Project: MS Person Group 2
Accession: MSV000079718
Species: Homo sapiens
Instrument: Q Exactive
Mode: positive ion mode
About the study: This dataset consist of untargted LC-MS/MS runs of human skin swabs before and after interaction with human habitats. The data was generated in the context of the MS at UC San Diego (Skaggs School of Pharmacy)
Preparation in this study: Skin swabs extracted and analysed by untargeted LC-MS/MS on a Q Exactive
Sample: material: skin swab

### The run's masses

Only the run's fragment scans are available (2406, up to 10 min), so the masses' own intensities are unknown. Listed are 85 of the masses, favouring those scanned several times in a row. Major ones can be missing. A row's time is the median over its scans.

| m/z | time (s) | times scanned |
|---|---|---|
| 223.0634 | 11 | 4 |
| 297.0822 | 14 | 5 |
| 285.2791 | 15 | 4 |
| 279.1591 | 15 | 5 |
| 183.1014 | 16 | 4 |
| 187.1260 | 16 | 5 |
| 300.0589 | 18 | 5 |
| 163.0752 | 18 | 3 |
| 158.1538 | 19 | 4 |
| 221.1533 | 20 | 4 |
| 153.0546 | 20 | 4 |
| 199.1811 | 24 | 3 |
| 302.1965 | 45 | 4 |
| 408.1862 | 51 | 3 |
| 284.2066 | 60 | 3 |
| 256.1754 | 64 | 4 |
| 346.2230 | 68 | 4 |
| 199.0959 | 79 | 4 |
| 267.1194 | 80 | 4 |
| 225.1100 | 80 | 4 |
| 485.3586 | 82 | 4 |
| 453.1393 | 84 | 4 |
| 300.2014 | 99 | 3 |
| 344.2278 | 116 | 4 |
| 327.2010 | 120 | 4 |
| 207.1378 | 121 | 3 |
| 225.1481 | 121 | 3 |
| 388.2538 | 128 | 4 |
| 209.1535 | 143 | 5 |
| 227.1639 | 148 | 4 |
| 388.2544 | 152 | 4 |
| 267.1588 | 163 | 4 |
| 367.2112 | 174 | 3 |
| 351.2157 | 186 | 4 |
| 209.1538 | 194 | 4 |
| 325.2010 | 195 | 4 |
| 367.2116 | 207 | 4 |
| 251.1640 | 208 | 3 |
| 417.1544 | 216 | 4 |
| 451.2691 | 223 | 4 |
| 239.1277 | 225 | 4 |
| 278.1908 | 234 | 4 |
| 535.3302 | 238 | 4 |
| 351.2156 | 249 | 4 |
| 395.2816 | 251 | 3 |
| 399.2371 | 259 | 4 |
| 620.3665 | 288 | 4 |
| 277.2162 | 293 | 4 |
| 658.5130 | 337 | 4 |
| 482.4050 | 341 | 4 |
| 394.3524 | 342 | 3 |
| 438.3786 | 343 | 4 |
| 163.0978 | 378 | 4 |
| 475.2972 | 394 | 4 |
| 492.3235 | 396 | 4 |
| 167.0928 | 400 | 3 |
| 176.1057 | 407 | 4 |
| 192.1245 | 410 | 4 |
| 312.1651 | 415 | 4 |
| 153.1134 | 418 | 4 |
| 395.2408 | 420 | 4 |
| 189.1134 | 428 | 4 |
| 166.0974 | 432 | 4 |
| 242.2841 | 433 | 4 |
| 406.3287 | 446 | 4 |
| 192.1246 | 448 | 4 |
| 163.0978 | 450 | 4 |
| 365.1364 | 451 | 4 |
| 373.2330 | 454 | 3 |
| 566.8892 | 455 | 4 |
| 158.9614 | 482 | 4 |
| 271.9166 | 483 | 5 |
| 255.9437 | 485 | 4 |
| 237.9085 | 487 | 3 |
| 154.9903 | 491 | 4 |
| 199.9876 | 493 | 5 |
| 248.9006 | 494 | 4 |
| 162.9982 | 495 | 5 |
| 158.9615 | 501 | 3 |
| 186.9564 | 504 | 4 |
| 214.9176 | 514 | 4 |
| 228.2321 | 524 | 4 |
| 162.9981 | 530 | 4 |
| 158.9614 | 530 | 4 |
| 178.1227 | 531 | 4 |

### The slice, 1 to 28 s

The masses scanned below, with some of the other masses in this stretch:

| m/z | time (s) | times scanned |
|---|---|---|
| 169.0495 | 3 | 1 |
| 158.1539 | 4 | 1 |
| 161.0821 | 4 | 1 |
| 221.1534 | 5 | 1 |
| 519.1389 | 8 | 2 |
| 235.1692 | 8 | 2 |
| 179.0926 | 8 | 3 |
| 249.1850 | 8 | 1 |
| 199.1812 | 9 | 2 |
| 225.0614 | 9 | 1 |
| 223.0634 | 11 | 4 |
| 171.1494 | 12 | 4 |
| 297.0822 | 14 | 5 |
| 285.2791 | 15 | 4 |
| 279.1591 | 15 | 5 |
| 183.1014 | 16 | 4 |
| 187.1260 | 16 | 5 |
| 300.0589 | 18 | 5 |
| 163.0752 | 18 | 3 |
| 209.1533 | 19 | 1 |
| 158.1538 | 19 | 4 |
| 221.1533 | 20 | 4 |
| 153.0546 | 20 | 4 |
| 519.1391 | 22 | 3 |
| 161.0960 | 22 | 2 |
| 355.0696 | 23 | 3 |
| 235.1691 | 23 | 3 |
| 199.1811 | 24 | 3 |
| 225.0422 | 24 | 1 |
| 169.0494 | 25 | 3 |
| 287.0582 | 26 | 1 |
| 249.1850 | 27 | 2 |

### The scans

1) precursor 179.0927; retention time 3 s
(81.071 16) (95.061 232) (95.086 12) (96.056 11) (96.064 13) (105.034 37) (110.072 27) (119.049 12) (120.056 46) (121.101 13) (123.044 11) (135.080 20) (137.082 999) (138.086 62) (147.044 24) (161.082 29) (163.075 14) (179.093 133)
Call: The ion is C8H11N4O+. (p = 1.00).
Peaks: 95.061 C5H7N2+ (C3H4N2O lost); 120.056 C6H6N3+ (C2H5NO lost); 137.082 C6H9N4+ (C2H2O lost); 179.093 C8H11N4O+ precursor

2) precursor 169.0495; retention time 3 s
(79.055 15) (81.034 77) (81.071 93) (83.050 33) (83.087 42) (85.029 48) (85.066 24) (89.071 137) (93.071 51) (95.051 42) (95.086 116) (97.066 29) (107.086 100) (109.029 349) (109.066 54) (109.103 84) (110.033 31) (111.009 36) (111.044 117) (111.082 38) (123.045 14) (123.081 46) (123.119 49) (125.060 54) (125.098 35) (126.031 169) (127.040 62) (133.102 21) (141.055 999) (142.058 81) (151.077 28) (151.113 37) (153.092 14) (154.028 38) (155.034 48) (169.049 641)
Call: The ion is C8H9O4+. (p = 1.00).
Peaks: 81.034 C5H5O+ (C3H4O3 lost); 81.071 C6H9+ (C2O4 lost); 85.029 C4H5O2+ (C4H4O2 lost); 109.029 C6H5O2+ (C2H4O2 lost); 111.044 C6H7O2+ (C2H2O2 lost); 125.060 C7H9O2+ (CO2 lost); 126.031 C6H6O3+•; 127.040 C6H7O3+ (C2H2O lost); 141.055 C7H9O3+ (CO lost); 155.034 C7H7O4+ (CH2 lost); 169.049 C8H9O4+ precursor

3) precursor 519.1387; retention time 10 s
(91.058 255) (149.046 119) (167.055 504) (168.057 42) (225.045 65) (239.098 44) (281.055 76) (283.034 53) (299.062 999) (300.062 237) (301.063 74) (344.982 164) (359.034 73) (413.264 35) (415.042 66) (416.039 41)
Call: Reads as siloxane background ion. (p = 0.95)

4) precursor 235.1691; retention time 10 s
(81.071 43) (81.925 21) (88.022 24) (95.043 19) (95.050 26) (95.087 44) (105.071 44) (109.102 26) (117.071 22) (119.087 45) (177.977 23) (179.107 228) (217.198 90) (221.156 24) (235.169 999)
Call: The ion is C15H23O2+. This scan alone may not settle the call.

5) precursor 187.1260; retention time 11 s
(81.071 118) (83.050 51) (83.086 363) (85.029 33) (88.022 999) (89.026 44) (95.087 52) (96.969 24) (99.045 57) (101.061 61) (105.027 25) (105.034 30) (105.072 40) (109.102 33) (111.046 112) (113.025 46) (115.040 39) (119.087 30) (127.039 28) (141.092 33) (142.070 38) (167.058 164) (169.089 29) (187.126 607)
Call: Likely 3-cyclohexyl-1,1-dimethylthiourea, CN(C)C(=S)NC1CCCCC1 (C9H18N2S, [M+H]+). This scan alone may not settle the call. (p = 0.73).
Peaks: 83.086 C6H11+; 88.022 C3H6NS+ (C6H13N lost); 187.126 C9H19N2S+ precursor
Ranked candidates for C9H18N2S [M+H]+: 3-cyclohexyl-1,1-dimethylthiourea, CN(C)C(=S)NC1CCCCC1 0.73; none of these 0.27

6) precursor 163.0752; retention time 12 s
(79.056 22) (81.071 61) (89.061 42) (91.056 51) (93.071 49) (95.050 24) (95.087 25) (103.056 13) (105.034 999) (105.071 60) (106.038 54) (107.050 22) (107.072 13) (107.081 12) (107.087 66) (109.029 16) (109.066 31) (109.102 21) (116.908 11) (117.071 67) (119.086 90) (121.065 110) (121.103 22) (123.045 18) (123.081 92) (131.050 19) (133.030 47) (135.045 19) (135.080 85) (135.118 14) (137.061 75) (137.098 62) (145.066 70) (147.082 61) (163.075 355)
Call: The ion is C10H11O2+. This scan alone may not settle the call. (p = 0.97).
Peaks: 105.034 C7H5O+ (C3H6O lost); 119.086 C9H11+ (CO2 lost); 121.065 C8H9O+ (C2H2O lost); 163.075 C10H11O2+ precursor
Ranked candidates for C10H10O2 [M+H]+: Benzoylacetone, CC(=O)CC(=O)c1ccccc1 0.24; Allyl benzoate, C=CCOC(=O)c1ccccc1 0.06; none of these 0.70

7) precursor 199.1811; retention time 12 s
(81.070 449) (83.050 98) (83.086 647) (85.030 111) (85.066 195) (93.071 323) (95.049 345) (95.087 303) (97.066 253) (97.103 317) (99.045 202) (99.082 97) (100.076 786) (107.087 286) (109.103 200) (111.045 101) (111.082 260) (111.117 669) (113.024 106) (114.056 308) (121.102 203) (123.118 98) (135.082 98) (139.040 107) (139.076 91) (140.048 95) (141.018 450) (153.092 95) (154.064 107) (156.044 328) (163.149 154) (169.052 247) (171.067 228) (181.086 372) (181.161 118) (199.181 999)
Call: Ion formula probably C11H23N2O+. Another ion of the same compound would help confirm this.

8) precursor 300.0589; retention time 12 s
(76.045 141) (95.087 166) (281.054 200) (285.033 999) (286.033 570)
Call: Reads as siloxane background ion. This scan alone may not settle the call. (p = 0.93)

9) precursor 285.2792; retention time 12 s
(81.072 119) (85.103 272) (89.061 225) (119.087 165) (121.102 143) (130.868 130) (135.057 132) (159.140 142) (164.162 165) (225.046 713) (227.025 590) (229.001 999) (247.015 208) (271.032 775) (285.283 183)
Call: Ion formula probably C18H37O2+. Some main peaks are unassigned, so the spectrum may be mixed.

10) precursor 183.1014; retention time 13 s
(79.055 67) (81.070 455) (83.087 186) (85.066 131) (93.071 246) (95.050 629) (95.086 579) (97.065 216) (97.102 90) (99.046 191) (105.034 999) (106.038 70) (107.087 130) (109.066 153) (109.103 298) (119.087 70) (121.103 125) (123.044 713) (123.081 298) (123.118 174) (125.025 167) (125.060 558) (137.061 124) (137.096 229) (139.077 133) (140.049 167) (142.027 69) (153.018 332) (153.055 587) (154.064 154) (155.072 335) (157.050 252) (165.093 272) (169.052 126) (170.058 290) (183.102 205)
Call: Ion C10H15O3+, likely [M+H]+ of C10H14O3; structure open. (p = 0.84).
Peaks: 79.055 C6H7+; 81.070 C6H9+; 95.050 C6H7O+ (C4H8O2 lost); 95.086 C7H11+ (C3H4O3 lost); 97.065 C6H9O+ (C4H6O2 lost); 97.102 C7H13+ (C3H2O3 lost); 105.034 C7H5O+; 123.044 C7H7O2+ (C3H8O lost); 125.060 C7H9O2+ (C3H6O lost); 137.096 C9H13O+ (CH2O2 lost); 153.055 C8H9O3+ (C2H6 lost); 183.102 C10H15O3+ precursor

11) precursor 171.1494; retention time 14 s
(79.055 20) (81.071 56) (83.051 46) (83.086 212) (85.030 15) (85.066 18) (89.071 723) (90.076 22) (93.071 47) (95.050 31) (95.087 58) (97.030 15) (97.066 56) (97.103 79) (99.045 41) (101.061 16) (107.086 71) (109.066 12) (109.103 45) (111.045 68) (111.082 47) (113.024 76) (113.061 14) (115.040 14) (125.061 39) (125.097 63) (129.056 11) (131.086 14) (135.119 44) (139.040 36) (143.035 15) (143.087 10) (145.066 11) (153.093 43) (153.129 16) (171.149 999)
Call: Ion C9H19N2O+, likely [M+H]+ of C9H18N2O; structure open. (p = 0.88).
Peaks: 83.086 C6H11+ (C3H8N2O lost); 89.071 C3H9N2O+ (C6H10 lost); 107.086 C8H11+; 171.149 C9H19N2O+ precursor
Ranked candidates for C9H18N2O [M+H]+: 3-Cyclohexyl-1,1-dimethylurea, CN(C)C(=O)NC1CCCCC1 0.24; 1-Cyclohexyl-3-ethylurea, CCNC(=O)NC1CCCCC1 0.05; none of these 0.71

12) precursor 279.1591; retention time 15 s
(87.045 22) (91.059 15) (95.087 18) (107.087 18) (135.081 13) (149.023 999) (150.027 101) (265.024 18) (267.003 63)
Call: [M+H]+ of C16H22O4; a weak lead is Dibutyl phthalate, CCCCOC(=O)c1ccccc1C(=O)OCCCC or something close to it. (p = 0.58). Likely class: Benzene and substituted derivatives. This scan alone may not settle the call.
Peaks: 149.023 C8H5O3+

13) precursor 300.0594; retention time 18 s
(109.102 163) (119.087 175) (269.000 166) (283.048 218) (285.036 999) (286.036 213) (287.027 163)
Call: Reads as siloxane background ion. This scan alone may not settle the call. (p = 0.93)

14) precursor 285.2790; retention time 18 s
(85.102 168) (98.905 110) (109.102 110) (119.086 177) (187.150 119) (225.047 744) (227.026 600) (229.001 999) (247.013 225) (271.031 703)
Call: Ion formula probably C18H37O2+. Some main peaks are unassigned, so the spectrum may be mixed.

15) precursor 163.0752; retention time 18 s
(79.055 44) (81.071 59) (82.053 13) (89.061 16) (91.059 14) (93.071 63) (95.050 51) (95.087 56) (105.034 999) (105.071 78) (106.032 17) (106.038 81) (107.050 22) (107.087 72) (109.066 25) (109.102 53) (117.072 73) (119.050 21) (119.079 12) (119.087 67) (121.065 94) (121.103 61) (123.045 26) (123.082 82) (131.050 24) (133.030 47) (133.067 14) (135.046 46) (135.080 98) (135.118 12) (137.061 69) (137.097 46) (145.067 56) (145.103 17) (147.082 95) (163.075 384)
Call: The ion is C10H11O2+. (p = 0.99).
Peaks: 105.034 C7H5O+ (C3H6O lost); 121.065 C8H9O+ (C2H2O lost); 163.075 C10H11O2+ precursor
Ranked candidates for C10H10O2 [M+H]+: Benzoylacetone, CC(=O)CC(=O)c1ccccc1 0.27; Allyl benzoate, C=CCOC(=O)c1ccccc1 0.07; none of these 0.66

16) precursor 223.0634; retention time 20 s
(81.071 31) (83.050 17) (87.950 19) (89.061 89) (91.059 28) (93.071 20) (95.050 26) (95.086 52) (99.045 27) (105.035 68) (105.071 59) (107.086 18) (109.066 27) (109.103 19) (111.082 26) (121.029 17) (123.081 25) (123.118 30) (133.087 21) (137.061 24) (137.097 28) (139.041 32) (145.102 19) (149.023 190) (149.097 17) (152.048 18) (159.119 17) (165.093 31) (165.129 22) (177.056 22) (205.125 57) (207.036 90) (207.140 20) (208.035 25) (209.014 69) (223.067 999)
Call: Low-mass fragments fit 107.086 C8H11+. No formula scored well. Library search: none.

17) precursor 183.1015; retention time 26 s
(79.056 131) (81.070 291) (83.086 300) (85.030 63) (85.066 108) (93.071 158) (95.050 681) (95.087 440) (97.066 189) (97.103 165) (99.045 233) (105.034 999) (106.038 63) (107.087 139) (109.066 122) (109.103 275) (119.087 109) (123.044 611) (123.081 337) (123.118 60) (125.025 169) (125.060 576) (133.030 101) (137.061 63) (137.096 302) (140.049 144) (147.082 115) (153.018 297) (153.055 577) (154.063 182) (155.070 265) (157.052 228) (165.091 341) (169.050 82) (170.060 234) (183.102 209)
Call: Ion C10H15O3+, likely [M+H]+ of C10H14O3; structure open. (p = 0.84).
Peaks: 81.070 C6H9+; 83.086 C6H11+; 95.050 C6H7O+ (C4H8O2 lost); 99.045 C5H7O2+ (C5H8O lost); 105.034 C7H5O+; 123.044 C7H7O2+ (C3H8O lost); 125.060 C7H9O2+ (C3H6O lost); 137.096 C9H13O+ (CH2O2 lost); 153.055 C8H9O3+ (C2H6 lost); 154.063 C8H10O3+•; 155.070 C8H11O3+ (C2H4 lost); 165.091 C10H13O2+ (H2O lost); 183.102 C10H15O3+ precursor

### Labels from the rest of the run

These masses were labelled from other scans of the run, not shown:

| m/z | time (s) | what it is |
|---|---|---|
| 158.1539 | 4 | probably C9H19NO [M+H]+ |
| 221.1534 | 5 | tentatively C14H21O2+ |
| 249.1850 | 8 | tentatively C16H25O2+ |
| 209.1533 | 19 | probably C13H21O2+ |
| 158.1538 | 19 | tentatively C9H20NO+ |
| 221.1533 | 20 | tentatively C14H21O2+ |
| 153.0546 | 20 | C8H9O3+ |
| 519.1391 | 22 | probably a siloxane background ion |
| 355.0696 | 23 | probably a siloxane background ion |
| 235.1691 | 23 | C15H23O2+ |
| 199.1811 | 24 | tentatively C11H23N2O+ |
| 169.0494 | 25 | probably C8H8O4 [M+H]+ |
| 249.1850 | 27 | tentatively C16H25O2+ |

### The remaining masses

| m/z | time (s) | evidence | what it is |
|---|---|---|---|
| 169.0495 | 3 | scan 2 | C8H9O4+ |
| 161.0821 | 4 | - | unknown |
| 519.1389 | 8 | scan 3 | probably a siloxane background ion |
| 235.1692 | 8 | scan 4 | probably C15H23O2+ |
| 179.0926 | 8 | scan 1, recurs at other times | C8H11N4O+ (perhaps background, or a peak's tail) |
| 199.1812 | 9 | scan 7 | tentatively C11H23N2O+ |
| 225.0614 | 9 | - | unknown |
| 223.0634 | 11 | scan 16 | unknown |
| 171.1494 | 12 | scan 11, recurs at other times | probably C9H18N2O [M+H]+ (perhaps background, or a peak's tail) |
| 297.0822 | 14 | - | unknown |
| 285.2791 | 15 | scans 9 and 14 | tentatively C18H37O2+ (the spectrum may be mixed) |
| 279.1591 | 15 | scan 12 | tentatively Dibutyl phthalate or an isomer, C16H22O4 [M+H]+, usually a lab contaminant |
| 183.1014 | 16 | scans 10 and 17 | probably C10H14O3 [M+H]+ |
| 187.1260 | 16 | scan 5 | likely 3-cyclohexyl-1,1-dimethylthiourea, C9H18N2S [M+H]+ |
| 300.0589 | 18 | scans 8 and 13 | probably a siloxane background ion |
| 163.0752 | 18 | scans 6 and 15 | probably C10H11O2+ |
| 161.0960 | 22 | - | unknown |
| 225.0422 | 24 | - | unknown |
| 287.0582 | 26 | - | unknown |